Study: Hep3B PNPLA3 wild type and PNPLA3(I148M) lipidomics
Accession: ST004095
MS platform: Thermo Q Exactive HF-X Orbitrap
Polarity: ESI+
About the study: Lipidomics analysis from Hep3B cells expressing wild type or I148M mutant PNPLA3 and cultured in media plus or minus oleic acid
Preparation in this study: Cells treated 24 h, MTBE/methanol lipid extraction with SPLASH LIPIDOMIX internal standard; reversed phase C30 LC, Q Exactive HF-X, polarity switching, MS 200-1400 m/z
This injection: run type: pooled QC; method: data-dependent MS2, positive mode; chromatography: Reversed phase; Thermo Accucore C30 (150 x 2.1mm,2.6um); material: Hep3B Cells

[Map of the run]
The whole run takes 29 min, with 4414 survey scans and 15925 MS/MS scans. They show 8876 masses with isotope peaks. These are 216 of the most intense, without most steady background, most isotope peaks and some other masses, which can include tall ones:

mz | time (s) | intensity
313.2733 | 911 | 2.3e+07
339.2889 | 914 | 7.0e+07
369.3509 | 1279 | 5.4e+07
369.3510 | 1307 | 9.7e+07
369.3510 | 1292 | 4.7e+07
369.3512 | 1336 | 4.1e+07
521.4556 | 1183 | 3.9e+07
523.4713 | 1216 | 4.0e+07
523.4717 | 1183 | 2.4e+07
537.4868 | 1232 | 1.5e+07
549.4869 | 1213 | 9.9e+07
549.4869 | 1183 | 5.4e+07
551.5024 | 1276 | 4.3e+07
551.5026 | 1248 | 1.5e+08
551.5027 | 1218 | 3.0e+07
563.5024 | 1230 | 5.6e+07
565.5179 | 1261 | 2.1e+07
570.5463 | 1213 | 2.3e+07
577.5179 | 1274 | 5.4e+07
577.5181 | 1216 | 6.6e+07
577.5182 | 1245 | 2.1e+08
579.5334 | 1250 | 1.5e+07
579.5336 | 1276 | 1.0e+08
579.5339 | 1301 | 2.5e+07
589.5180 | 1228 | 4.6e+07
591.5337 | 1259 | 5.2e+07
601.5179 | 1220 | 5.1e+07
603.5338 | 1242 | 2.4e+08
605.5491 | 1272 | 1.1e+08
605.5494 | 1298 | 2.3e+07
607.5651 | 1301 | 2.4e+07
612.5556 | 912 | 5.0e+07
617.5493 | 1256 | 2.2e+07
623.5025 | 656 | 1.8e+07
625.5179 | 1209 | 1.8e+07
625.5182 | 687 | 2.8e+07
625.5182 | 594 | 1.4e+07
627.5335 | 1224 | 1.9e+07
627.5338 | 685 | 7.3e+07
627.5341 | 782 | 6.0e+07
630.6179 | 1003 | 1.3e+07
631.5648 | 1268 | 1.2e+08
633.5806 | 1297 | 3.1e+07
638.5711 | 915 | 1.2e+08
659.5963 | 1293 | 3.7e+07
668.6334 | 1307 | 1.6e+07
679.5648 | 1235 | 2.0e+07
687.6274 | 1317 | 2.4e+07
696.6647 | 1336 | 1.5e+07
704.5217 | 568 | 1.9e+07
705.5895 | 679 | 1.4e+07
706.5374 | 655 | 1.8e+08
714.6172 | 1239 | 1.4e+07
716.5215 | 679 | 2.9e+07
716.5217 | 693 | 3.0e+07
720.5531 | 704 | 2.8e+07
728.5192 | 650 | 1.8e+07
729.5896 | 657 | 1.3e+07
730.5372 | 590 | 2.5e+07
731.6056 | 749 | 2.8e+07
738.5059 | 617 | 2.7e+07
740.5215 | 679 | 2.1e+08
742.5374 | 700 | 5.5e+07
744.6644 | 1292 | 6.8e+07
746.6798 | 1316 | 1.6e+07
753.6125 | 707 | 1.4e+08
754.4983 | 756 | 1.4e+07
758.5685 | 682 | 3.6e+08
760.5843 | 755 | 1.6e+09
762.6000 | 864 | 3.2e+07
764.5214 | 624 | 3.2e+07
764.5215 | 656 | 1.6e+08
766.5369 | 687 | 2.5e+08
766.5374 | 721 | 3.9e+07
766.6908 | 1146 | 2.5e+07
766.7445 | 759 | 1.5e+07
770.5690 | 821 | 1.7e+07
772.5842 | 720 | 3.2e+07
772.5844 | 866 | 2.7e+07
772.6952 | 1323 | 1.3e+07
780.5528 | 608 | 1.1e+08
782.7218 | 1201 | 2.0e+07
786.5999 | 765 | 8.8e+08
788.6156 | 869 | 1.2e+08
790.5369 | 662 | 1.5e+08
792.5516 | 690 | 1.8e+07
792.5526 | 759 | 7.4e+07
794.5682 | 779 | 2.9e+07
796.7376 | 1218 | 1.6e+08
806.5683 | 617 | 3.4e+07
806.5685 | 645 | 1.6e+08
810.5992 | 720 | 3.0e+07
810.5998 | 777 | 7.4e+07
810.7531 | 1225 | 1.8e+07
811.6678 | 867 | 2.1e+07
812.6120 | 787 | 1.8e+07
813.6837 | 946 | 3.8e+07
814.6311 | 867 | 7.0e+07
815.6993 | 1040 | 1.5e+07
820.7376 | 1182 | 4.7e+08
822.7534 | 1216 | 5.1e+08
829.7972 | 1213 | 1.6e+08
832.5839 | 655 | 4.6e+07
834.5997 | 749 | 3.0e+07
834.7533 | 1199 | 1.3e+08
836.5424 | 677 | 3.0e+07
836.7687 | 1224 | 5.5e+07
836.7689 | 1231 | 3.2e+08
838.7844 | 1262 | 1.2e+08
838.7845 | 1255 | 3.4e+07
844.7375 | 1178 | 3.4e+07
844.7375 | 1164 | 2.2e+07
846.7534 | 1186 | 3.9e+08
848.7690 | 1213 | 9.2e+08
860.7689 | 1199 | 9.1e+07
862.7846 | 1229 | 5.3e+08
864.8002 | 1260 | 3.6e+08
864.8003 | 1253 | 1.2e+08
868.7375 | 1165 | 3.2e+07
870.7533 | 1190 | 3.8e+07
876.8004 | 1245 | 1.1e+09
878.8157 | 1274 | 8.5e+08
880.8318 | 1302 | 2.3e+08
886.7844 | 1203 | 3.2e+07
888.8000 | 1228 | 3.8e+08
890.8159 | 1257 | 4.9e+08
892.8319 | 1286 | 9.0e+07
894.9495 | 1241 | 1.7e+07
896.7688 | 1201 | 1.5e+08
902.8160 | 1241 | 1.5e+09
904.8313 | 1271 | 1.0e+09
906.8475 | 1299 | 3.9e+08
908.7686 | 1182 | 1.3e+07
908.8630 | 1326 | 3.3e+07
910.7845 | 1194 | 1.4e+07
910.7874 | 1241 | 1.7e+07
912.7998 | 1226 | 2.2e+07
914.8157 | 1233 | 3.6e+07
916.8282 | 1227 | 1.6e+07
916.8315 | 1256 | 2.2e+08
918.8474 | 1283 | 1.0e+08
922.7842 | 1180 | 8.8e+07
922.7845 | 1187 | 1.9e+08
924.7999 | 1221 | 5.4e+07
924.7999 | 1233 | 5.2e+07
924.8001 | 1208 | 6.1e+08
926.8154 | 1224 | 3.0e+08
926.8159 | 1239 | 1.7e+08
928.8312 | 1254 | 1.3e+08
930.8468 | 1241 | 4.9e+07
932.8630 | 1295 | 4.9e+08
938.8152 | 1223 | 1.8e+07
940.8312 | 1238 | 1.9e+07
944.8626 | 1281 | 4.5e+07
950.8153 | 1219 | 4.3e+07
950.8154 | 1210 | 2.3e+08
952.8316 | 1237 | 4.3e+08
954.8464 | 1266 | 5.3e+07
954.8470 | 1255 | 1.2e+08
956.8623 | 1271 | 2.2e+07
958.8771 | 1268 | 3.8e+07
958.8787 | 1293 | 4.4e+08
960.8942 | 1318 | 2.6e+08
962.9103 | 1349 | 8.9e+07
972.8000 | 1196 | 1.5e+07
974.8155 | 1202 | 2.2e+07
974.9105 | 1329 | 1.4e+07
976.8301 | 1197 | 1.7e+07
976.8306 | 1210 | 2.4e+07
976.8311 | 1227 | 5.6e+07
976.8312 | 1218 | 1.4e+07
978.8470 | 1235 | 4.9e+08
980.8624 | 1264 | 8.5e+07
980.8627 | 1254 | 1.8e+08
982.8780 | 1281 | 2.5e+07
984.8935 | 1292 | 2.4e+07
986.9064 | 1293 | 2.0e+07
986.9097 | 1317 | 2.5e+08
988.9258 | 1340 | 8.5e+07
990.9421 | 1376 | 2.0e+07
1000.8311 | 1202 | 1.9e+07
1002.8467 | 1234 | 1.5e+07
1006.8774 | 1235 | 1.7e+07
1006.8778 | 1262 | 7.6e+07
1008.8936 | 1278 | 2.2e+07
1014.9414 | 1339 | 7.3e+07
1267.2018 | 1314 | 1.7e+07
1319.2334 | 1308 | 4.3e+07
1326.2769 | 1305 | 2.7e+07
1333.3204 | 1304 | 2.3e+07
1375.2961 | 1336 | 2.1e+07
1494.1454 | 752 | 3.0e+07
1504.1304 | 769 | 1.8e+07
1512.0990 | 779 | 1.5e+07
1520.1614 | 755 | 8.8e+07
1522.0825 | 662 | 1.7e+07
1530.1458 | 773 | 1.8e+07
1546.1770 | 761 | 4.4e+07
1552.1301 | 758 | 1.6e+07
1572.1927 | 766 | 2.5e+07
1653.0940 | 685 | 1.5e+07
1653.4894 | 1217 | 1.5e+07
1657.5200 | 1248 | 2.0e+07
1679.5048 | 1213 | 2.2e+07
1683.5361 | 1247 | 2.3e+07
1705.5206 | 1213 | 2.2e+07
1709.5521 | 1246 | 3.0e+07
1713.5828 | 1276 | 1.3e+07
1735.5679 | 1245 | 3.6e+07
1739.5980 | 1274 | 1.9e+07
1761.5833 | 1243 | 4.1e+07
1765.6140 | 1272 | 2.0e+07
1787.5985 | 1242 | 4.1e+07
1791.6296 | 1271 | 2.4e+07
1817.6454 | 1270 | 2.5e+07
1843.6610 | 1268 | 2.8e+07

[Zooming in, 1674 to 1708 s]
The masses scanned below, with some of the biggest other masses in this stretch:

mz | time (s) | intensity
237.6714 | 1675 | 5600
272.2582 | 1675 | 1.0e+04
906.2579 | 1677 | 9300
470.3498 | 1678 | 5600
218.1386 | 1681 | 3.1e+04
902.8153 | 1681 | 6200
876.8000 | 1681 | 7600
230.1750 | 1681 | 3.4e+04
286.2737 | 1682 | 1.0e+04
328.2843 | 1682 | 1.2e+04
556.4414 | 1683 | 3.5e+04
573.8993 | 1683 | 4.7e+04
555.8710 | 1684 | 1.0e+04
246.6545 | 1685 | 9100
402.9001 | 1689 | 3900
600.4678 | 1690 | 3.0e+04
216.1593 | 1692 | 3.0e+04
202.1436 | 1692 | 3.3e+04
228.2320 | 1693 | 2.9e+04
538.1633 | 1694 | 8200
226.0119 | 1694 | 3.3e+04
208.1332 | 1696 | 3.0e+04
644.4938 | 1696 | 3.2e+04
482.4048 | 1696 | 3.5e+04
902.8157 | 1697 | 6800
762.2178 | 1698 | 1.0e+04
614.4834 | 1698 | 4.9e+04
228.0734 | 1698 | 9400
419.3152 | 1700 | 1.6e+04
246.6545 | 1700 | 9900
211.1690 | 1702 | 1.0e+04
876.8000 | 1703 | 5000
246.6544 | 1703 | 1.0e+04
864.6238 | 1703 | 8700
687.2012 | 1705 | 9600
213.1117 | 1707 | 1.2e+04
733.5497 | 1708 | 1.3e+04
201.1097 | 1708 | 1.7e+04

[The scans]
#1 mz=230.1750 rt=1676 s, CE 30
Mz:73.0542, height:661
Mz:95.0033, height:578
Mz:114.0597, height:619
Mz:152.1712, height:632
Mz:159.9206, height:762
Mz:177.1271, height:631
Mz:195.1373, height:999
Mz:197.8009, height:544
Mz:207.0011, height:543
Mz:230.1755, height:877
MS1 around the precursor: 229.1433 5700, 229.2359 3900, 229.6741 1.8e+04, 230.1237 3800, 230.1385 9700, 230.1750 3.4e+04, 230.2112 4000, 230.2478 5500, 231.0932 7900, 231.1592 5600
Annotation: Tentative composition C12H24NO3+. Some main peaks are unassigned, so the spectrum may be mixed.

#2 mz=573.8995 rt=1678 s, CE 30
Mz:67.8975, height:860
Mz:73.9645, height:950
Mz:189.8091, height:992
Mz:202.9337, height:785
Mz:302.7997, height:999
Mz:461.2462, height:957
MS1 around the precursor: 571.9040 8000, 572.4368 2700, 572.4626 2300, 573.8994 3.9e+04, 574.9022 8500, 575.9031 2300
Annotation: Reads as inorganic or metal-containing ion.

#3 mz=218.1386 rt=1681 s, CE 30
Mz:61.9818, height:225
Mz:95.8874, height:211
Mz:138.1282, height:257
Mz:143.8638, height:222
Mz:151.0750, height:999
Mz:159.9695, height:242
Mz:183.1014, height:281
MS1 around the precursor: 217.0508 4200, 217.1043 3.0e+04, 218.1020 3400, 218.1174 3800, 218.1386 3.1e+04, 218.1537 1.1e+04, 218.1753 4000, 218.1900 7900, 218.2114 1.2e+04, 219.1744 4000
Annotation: Tentative composition C10H20NO4+. The spectrum may be mixed.
Peak formulas, by exact mass:
- 138.1282 C9H16N+ (loss of CH4O4)
- 151.0750 C9H11O2+
- 183.1014 C10H15O3+ (loss of H2O + NH3)

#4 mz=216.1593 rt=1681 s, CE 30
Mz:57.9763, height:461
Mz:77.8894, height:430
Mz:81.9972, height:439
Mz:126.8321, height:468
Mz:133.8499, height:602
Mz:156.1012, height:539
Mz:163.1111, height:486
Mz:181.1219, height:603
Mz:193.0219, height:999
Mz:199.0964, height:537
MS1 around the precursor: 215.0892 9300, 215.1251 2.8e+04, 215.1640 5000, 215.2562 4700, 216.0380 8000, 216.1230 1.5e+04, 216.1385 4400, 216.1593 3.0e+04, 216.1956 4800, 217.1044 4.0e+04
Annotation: Tentative composition C11H22NO3+. The call may need more than this one scan. Some main peaks are unassigned, so the spectrum may be mixed. The spectrum may be mixed.

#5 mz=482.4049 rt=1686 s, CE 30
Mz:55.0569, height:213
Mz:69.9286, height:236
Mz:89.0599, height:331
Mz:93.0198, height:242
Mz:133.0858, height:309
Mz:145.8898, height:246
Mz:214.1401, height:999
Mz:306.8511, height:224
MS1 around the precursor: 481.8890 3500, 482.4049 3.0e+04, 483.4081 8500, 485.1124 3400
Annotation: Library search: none. No formula scored well.

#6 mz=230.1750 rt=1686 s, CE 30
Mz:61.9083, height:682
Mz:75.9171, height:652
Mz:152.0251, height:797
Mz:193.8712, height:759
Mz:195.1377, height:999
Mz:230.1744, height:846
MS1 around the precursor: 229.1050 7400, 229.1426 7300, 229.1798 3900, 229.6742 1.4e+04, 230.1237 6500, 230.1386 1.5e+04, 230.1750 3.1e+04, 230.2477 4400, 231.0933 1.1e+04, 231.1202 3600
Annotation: Tentative composition C12H24NO3+. Some main peaks are unassigned, so the spectrum may be mixed.

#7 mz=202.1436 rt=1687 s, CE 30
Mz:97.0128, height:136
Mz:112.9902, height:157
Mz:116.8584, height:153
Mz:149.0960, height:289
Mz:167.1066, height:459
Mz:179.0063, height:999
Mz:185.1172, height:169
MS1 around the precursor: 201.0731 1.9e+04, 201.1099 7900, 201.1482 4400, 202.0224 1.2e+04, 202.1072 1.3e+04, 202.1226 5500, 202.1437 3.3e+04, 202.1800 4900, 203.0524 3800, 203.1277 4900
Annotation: Likely formula C10H16O3 ([M+NH4]+, ion C10H20NO3+). The spectrum may be mixed.

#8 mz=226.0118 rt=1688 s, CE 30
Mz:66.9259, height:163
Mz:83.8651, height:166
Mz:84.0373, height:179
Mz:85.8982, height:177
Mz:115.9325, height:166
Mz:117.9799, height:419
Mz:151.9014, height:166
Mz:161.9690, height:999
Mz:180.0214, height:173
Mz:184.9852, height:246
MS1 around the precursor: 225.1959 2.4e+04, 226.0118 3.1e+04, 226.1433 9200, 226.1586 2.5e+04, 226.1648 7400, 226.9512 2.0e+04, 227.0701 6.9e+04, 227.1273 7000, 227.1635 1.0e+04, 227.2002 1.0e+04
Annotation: Reads as inorganic or metal-containing ion. The spectrum may be mixed.

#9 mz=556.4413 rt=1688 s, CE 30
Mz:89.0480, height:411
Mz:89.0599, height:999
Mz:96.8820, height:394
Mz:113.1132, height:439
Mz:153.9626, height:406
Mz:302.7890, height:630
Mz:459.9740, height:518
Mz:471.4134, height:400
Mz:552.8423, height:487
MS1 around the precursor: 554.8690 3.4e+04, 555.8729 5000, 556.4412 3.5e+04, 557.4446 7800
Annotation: Tentative composition C28H62NO9+. Some main peaks are unassigned, so the spectrum may be mixed.

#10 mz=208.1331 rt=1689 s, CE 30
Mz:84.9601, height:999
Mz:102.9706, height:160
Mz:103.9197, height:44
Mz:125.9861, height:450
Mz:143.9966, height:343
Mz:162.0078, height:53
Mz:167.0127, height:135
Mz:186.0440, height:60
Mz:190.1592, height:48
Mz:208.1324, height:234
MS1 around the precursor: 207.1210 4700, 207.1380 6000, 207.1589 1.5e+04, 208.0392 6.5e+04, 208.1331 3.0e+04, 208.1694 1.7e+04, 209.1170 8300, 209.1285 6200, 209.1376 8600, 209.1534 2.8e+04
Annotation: Tentative composition C12H18NO2+. The call may need more than this one scan. Some main peaks are unassigned, so the spectrum may be mixed. The spectrum may be mixed.

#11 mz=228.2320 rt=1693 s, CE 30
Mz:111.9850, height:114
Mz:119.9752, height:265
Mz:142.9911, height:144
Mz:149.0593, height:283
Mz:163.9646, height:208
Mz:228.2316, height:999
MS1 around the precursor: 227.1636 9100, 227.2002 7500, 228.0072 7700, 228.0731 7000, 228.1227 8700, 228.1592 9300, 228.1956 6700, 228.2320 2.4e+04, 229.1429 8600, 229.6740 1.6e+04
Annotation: Tentative composition C14H30NO+. The call may need more than this one scan. Some main peaks are unassigned, so the spectrum may be mixed. The spectrum may be mixed.

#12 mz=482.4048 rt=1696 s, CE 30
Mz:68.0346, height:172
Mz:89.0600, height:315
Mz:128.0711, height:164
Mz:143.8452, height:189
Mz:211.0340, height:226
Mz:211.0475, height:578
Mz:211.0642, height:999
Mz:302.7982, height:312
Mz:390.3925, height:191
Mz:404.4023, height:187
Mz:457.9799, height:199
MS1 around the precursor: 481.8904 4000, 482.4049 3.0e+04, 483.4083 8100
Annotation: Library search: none. No formula scored well.

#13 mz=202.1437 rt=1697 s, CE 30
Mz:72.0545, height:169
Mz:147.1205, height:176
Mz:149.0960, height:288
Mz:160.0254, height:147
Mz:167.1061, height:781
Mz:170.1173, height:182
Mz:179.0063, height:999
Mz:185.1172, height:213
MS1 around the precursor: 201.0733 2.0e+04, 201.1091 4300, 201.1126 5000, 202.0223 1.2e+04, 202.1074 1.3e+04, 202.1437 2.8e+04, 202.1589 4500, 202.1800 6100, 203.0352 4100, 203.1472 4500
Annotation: Tentative composition C10H20NO3+. The call may need more than this one scan. The spectrum may be mixed.

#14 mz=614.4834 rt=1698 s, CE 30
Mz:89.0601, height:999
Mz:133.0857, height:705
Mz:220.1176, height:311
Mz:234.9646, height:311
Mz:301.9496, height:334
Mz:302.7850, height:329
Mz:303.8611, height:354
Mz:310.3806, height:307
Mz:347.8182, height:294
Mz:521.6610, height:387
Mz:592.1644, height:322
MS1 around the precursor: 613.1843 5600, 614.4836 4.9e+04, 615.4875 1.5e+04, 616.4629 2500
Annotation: Tentative composition C31H68NO10+. Some main peaks are unassigned, so the spectrum may be mixed.

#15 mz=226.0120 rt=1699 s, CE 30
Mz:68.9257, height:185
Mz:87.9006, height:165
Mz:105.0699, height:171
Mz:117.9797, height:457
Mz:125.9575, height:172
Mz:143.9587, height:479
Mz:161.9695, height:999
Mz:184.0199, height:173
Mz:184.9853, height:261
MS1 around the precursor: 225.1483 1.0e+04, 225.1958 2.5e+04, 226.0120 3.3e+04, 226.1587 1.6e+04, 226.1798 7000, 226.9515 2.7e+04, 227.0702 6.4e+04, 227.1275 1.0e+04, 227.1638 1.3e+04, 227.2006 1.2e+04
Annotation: Reads as inorganic or metal-containing ion. The spectrum may be mixed.

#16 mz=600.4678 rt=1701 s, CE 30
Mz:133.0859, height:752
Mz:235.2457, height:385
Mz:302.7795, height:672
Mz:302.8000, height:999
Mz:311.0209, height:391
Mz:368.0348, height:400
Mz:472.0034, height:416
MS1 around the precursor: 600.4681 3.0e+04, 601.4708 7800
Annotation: Tentative composition C30H66NO10+. Some main peaks are unassigned, so the spectrum may be mixed.

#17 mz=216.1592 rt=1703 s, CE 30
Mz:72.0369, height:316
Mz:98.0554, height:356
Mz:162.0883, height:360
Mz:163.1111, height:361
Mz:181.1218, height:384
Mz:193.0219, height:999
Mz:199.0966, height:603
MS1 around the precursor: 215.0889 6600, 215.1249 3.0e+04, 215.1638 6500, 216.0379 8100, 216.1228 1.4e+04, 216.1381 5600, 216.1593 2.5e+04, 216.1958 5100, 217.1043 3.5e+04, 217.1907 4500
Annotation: Tentative composition C11H22NO3+. The call may need more than this one scan. Some main peaks are unassigned, so the spectrum may be mixed. The spectrum may be mixed.

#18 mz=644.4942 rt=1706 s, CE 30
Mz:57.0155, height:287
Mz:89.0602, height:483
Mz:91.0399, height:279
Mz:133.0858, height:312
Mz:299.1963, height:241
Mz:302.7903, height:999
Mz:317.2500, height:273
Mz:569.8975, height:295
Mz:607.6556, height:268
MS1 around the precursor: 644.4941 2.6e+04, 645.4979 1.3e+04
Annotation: Tentative composition C32H70NO11+. This scan alone may not settle the call. Some main peaks are unassigned, so the spectrum may be mixed.

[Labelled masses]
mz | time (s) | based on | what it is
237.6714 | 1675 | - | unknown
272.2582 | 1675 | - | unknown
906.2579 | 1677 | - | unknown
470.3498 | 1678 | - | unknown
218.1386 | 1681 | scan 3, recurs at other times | tentatively C10H20NO4+ (the spectrum may be mixed) (perhaps background, or a peak's tail)
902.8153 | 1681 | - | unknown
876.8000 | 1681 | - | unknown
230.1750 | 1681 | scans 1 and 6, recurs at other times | tentatively C12H24NO3+ (the spectrum may be mixed) (perhaps background, or a peak's tail)
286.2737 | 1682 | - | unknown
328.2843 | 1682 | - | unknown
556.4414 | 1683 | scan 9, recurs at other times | tentatively C28H62NO9+ (the spectrum may be mixed) (perhaps background, or a peak's tail)
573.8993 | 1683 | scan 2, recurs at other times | probably an inorganic or metal-containing ion (perhaps background, or a peak's tail)
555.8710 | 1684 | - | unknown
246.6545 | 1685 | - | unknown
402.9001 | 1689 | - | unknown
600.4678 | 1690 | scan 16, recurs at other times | tentatively C30H66NO10+ (the spectrum may be mixed) (perhaps background, or a peak's tail)
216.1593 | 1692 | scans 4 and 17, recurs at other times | tentatively C11H22NO3+ (the spectrum may be mixed) (perhaps background, or a peak's tail)
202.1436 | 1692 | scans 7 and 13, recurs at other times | probably C10H16O3 [M+NH4]+ (the spectrum may be mixed) (perhaps background, or a peak's tail)
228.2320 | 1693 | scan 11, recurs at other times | tentatively C14H30NO+ (the spectrum may be mixed) (perhaps background, or a peak's tail)
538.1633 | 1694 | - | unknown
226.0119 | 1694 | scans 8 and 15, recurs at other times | probably an inorganic or metal-containing ion (perhaps background, or a peak's tail)
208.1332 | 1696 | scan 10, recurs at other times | tentatively C12H18NO2+ (the spectrum may be mixed) (perhaps background, or a peak's tail)
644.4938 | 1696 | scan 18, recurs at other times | tentatively C32H70NO11+ (the spectrum may be mixed) (perhaps background, or a peak's tail)
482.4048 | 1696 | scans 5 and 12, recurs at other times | unknown (perhaps background, or a peak's tail)
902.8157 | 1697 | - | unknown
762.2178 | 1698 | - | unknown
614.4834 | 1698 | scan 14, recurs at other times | tentatively C31H68NO10+ (the spectrum may be mixed) (perhaps background, or a peak's tail)
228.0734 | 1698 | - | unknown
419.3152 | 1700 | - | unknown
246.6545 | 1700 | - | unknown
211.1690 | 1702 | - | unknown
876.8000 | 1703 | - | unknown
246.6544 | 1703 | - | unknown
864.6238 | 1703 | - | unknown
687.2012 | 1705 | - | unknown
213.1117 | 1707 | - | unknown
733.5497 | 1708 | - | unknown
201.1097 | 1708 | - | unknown